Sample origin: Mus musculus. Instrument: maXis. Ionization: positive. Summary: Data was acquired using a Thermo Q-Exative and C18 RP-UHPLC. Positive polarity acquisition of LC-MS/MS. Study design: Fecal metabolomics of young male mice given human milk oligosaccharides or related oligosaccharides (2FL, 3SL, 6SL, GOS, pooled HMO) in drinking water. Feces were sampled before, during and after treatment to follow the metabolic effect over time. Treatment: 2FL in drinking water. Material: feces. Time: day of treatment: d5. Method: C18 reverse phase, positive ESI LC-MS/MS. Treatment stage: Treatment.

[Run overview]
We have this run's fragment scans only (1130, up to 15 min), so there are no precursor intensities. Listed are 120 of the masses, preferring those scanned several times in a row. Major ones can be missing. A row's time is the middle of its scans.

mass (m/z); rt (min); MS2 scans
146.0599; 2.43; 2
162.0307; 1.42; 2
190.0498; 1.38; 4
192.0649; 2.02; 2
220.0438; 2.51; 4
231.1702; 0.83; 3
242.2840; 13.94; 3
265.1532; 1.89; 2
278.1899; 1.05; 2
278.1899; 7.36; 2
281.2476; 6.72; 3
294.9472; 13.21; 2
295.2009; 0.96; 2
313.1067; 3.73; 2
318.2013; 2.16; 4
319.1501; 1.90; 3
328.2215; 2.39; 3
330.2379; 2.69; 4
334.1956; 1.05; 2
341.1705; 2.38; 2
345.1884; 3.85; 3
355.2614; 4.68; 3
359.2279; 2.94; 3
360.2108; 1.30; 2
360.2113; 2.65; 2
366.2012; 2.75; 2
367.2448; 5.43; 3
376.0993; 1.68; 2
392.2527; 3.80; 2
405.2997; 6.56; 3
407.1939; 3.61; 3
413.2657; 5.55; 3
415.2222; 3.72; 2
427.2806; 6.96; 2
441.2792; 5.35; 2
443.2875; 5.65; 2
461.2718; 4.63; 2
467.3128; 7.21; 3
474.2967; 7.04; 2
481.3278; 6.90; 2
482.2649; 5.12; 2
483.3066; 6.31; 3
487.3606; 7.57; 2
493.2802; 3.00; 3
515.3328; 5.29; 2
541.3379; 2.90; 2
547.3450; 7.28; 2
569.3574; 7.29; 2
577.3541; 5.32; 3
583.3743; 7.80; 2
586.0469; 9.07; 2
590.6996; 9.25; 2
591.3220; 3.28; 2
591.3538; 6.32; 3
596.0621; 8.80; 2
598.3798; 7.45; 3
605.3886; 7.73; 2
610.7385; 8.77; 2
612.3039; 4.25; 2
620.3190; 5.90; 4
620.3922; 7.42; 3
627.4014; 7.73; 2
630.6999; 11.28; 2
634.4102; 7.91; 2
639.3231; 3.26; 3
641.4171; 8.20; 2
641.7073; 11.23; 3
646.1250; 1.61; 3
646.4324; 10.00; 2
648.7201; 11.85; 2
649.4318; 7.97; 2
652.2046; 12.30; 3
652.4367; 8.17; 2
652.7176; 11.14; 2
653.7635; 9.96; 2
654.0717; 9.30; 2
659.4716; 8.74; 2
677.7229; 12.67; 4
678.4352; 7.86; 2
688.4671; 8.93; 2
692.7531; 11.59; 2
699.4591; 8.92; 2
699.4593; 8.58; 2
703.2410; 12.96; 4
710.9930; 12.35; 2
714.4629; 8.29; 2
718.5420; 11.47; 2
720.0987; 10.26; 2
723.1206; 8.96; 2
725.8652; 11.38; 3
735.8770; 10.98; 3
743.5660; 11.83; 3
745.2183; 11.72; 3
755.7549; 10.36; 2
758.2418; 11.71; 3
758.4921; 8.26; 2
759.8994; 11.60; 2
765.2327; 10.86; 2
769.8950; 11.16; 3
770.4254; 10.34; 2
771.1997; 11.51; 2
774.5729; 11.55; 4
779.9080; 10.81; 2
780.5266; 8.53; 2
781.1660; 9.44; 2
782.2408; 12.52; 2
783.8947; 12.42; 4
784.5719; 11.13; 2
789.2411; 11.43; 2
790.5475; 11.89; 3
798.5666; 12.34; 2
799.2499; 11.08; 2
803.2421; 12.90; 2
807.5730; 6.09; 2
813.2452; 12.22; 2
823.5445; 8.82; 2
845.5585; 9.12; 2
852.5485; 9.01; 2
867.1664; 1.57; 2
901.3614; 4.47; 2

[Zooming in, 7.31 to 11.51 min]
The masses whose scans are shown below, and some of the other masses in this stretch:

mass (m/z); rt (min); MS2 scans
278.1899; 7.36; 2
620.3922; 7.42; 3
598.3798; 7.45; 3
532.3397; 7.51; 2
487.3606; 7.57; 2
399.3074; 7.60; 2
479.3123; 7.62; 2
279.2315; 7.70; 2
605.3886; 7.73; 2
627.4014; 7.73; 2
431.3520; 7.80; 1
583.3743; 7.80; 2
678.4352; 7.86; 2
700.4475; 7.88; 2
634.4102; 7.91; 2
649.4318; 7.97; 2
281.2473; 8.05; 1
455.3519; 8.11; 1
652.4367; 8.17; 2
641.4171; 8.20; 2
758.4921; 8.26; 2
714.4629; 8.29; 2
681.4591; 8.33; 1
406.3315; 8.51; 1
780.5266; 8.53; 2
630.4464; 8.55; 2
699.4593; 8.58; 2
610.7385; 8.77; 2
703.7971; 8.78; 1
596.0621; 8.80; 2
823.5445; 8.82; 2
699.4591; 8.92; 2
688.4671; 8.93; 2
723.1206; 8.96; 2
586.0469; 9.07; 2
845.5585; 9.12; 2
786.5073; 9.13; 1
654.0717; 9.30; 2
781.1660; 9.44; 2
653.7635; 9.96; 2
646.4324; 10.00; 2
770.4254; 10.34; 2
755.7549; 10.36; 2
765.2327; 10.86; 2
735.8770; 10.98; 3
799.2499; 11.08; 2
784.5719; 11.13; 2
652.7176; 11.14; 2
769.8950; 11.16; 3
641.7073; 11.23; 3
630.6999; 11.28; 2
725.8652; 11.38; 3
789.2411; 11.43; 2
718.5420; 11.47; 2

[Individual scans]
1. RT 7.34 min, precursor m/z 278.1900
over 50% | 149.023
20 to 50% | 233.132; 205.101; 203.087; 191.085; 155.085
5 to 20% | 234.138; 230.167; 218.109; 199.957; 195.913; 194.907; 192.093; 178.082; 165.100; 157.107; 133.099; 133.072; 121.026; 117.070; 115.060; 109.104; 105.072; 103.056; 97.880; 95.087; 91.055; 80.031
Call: Composition C20H24N+; not identified further. Some main peaks are unassigned, so the spectrum may be mixed.

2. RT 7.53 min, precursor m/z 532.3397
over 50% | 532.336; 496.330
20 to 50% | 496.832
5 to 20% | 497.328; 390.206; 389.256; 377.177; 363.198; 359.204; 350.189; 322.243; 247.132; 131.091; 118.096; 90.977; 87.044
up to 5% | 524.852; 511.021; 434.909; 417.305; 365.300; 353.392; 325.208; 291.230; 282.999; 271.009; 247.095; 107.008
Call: Fragments with one fitting formula: 118.096 C4H12N3O+, 87.044 C4H7O2+.

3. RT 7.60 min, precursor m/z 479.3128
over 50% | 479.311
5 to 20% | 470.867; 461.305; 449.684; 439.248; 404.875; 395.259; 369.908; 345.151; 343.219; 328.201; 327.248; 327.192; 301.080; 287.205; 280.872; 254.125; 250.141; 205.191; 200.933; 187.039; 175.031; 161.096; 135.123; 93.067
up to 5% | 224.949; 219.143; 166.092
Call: Ion formula probably C29H44NaO4+. This scan alone may not settle the call.

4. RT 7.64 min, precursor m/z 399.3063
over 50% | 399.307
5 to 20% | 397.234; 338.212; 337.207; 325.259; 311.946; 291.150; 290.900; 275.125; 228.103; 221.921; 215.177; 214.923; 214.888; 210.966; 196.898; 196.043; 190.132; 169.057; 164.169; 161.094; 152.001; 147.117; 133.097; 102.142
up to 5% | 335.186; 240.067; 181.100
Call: Fragments with one fitting formula: 147.117 C11H15+.

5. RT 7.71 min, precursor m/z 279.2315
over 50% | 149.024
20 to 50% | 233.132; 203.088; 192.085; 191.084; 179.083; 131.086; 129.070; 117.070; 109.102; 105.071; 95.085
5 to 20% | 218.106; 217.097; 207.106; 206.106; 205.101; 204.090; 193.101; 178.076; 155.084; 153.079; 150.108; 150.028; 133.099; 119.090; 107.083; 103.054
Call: Ion formula probably C18H31O2+. Some main peaks are unassigned, so the spectrum may be mixed.

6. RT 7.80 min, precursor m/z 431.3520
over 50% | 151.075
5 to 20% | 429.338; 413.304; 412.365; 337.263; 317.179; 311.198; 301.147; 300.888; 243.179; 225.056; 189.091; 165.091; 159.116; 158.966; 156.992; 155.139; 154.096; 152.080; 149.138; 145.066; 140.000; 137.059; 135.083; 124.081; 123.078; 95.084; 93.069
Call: Composition C28H47O3+; not identified further. Estimated probability 0.91.
Peak assignments:
  m/z 93.069 C7H9+
  m/z 95.084 C7H11+
  m/z 137.059 C8H9O2+
  m/z 145.066 C10H9O+
  m/z 151.075 C9H11O2+
  m/z 159.116 C12H15+
  m/z 165.091 C10H13O2+
  m/z 189.091 C12H13O2+

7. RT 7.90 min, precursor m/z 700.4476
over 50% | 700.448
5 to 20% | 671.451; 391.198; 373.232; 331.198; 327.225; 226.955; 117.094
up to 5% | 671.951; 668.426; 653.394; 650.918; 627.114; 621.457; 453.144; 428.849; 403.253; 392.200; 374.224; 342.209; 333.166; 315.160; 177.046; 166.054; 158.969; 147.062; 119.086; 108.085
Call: Fragments with one fitting formula: 119.086 C9H11+.

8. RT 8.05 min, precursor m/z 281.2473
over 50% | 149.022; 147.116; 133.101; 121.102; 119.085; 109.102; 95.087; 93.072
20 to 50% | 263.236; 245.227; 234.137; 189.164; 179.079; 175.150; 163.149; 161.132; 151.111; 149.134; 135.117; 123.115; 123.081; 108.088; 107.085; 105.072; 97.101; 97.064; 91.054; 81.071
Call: Composition C18H33O2+; not identified further. Estimated probability 1.00.
Peak assignments:
  m/z 81.071 C6H9+
  m/z 91.054 C7H7+
  m/z 95.087 C7H11+
  m/z 97.064 C6H9O+
  m/z 97.101 C7H13+
  m/z 107.085 C8H11+
  m/z 109.102 C8H13+
  m/z 119.085 C9H11+
  m/z 121.102 C9H13+
  m/z 123.081 C8H11O+
  m/z 123.115 C9H15+
  m/z 133.101 C10H13+
  m/z 135.117 C10H15+
  m/z 147.116 C11H15+
  m/z 151.111 C10H15O+
  m/z 163.149 C12H19+
  m/z 245.227 C18H29+ (loss of 2 H2O)
  m/z 263.236 C18H31O+ (loss of H2O)

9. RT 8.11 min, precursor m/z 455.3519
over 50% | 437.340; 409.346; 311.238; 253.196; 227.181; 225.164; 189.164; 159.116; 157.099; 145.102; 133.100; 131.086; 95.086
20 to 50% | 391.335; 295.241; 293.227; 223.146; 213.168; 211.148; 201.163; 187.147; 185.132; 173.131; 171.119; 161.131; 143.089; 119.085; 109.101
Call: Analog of Dehydroeburicoic acid (C=C(CCC(C(=O)O)C1CCC2(C)C3=CCC4C(C)(CCC(O)C4(C)C)C3=CCC12C)C(C)C); mass difference -14.0157, -CH2. That gives C30H46O3 ([M+H]+). The scaffold is a hypothesis.
Peak assignments:
  m/z 95.086 C7H11+
  m/z 109.101 C8H13+
  m/z 119.085 C9H11+
  m/z 131.086 C10H11+
  m/z 133.100 C10H13+
  m/z 145.102 C11H13+
  m/z 159.116 C12H15+
  m/z 173.131 C13H17+
  m/z 185.132 C14H17+
  m/z 187.147 C14H19+
  m/z 189.164 C14H21+
  m/z 201.163 C15H21+
  m/z 211.148 C16H19+
  m/z 225.164 C17H21+
  m/z 227.181 C17H23+
  m/z 253.196 C19H25+
  m/z 293.227 C22H29+
  m/z 295.241 C22H31+
  m/z 311.238 C22H31O+
  m/z 391.335 C29H43+ (loss of CH2O2 + H2O)
  m/z 409.346 C29H45O+ (loss of CH2O2)
  m/z 437.340 C30H45O2+ (loss of H2O)

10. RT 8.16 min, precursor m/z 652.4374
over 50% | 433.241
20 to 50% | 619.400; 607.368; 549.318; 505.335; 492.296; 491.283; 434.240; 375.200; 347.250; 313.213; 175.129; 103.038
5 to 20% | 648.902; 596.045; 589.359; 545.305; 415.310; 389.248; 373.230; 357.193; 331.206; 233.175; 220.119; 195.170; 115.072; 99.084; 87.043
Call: Fragments with one fitting formula: 103.038 C4H7O3+, 87.043 C4H7O2+.

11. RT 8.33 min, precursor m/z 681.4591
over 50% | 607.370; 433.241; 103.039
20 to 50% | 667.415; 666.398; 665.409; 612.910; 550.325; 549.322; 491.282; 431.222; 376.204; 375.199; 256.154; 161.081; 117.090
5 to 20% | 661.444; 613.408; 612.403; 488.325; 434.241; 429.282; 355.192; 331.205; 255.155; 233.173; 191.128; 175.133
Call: Fragments with one fitting formula: 103.039 C4H7O3+.

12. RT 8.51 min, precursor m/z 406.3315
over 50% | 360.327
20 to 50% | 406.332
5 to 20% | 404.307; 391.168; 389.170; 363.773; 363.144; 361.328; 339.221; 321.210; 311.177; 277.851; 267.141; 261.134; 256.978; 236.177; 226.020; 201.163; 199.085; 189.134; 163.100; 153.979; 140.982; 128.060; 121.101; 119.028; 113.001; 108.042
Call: Composition C25H44NO3+; not identified further. Estimated probability 0.94.
Peak assignments:
  m/z 121.101 C9H13+
  m/z 201.163 C15H21+
  m/z 360.327 C24H42NO+ (loss of CH2O2)
  m/z 406.332 C25H44NO3+ precursor

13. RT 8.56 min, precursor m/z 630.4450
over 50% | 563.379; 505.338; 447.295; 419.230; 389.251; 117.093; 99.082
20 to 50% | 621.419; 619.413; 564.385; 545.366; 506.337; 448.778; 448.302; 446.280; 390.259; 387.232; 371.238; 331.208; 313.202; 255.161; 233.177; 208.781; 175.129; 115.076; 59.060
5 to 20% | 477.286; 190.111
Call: Fragments with one fitting formula: 115.076 C6H11O2+, 99.082 C6H11O+, 59.060 C2H7N2+.

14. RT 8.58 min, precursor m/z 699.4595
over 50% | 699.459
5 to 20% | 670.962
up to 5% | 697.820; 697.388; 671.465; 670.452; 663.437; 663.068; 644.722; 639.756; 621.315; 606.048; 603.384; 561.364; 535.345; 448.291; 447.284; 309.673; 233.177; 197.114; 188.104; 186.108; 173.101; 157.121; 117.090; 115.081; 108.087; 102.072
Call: Precursor loses CO to 671.465, 2 H2O to 663.437.

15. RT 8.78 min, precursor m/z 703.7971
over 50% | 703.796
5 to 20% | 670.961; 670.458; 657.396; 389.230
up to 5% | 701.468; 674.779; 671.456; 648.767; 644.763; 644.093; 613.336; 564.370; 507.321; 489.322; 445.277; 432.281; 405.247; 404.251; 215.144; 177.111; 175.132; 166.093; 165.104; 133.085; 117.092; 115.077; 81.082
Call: Fragments with one fitting formula: 117.092 C6H13O2+.

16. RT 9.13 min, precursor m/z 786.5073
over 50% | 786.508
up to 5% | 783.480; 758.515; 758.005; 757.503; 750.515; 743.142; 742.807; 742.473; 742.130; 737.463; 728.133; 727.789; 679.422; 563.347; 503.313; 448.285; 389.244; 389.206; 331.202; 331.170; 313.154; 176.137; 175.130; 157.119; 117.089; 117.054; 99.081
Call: Precursor loses CO to 758.515. Fragments with one fitting formula: 117.054 C5H9O3+, 99.081 C6H11O+.

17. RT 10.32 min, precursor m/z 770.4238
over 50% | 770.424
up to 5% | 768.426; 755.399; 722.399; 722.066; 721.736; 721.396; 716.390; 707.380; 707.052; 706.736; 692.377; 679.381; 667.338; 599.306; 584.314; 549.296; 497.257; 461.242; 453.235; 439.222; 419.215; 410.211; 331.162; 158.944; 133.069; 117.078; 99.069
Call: Precursor loses 3 H2O to 716.390, C6H6 to 692.377.

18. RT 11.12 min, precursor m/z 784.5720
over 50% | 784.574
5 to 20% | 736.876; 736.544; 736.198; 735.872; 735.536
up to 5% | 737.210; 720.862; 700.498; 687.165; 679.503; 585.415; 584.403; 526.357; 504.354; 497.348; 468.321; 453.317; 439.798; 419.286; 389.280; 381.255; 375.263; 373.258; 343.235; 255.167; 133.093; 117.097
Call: Unassigned.

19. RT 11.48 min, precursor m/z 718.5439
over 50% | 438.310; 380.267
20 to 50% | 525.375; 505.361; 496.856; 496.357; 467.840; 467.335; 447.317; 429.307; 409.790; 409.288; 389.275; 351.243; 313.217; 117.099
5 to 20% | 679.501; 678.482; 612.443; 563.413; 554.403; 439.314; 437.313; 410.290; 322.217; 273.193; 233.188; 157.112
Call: Ion formula probably C39H77NO8P+. This scan alone may not settle the call.

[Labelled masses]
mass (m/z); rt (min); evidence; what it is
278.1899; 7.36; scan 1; probably C20H24N+ (the spectrum may be mixed)
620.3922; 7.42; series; likely a PEG-type polymer or detergent, one of a series with steps of C2H4O
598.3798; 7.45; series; likely a PEG-type polymer or detergent, one of a series with steps of C2H4O
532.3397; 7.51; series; likely a PEG-type polymer or detergent, one of a series with steps of C2H4O
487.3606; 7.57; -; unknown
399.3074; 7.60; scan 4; unknown
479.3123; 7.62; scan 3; tentatively C29H44NaO4+
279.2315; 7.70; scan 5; tentatively C18H31O2+ (the spectrum may be mixed)
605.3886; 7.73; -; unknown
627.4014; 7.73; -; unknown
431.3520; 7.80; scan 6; C28H47O3+
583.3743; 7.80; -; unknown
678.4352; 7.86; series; likely a PEG-type polymer or detergent, one of a series with steps of C2H4O
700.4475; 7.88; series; likely a PEG-type polymer or detergent, one of a series with steps of C2H4O
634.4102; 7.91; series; likely a PEG-type polymer or detergent, one of a series with steps of C2H4O
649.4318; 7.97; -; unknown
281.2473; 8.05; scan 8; C18H33O2+
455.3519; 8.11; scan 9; probably C30H46O3 [M+H]+
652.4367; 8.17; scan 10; unknown
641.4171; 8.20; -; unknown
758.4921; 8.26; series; likely a PEG-type polymer or detergent, one of a series with steps of C2H4O
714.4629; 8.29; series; likely a PEG-type polymer or detergent, one of a series with steps of C2H4O
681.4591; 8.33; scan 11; unknown
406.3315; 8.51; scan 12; C25H44NO3+
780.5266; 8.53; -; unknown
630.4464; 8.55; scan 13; unknown
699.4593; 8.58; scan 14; unknown
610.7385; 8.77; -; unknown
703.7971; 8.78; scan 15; unknown
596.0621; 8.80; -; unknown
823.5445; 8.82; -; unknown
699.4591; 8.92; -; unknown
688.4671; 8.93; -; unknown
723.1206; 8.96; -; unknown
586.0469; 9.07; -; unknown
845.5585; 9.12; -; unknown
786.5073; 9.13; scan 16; unknown
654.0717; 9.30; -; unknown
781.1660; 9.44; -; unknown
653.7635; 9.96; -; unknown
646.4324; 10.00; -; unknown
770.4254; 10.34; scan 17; unknown
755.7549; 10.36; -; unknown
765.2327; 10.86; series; likely a PEG-type polymer or detergent, one of a series with steps of C2H4O
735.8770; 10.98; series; likely a PEG-type polymer or detergent, one of a series with steps of C2H4O
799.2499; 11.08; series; likely a PEG-type polymer or detergent, one of a series with steps of C2H4O
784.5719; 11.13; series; likely a PEG-type polymer or detergent, one of a series with steps of C2H4O
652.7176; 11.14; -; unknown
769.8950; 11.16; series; likely a PEG-type polymer or detergent, one of a series with steps of C2H4O
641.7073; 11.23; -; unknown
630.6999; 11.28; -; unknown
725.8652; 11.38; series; likely a PEG-type polymer or detergent, one of a series with steps of C2H4O
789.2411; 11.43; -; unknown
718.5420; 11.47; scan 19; tentatively C39H77NO8P+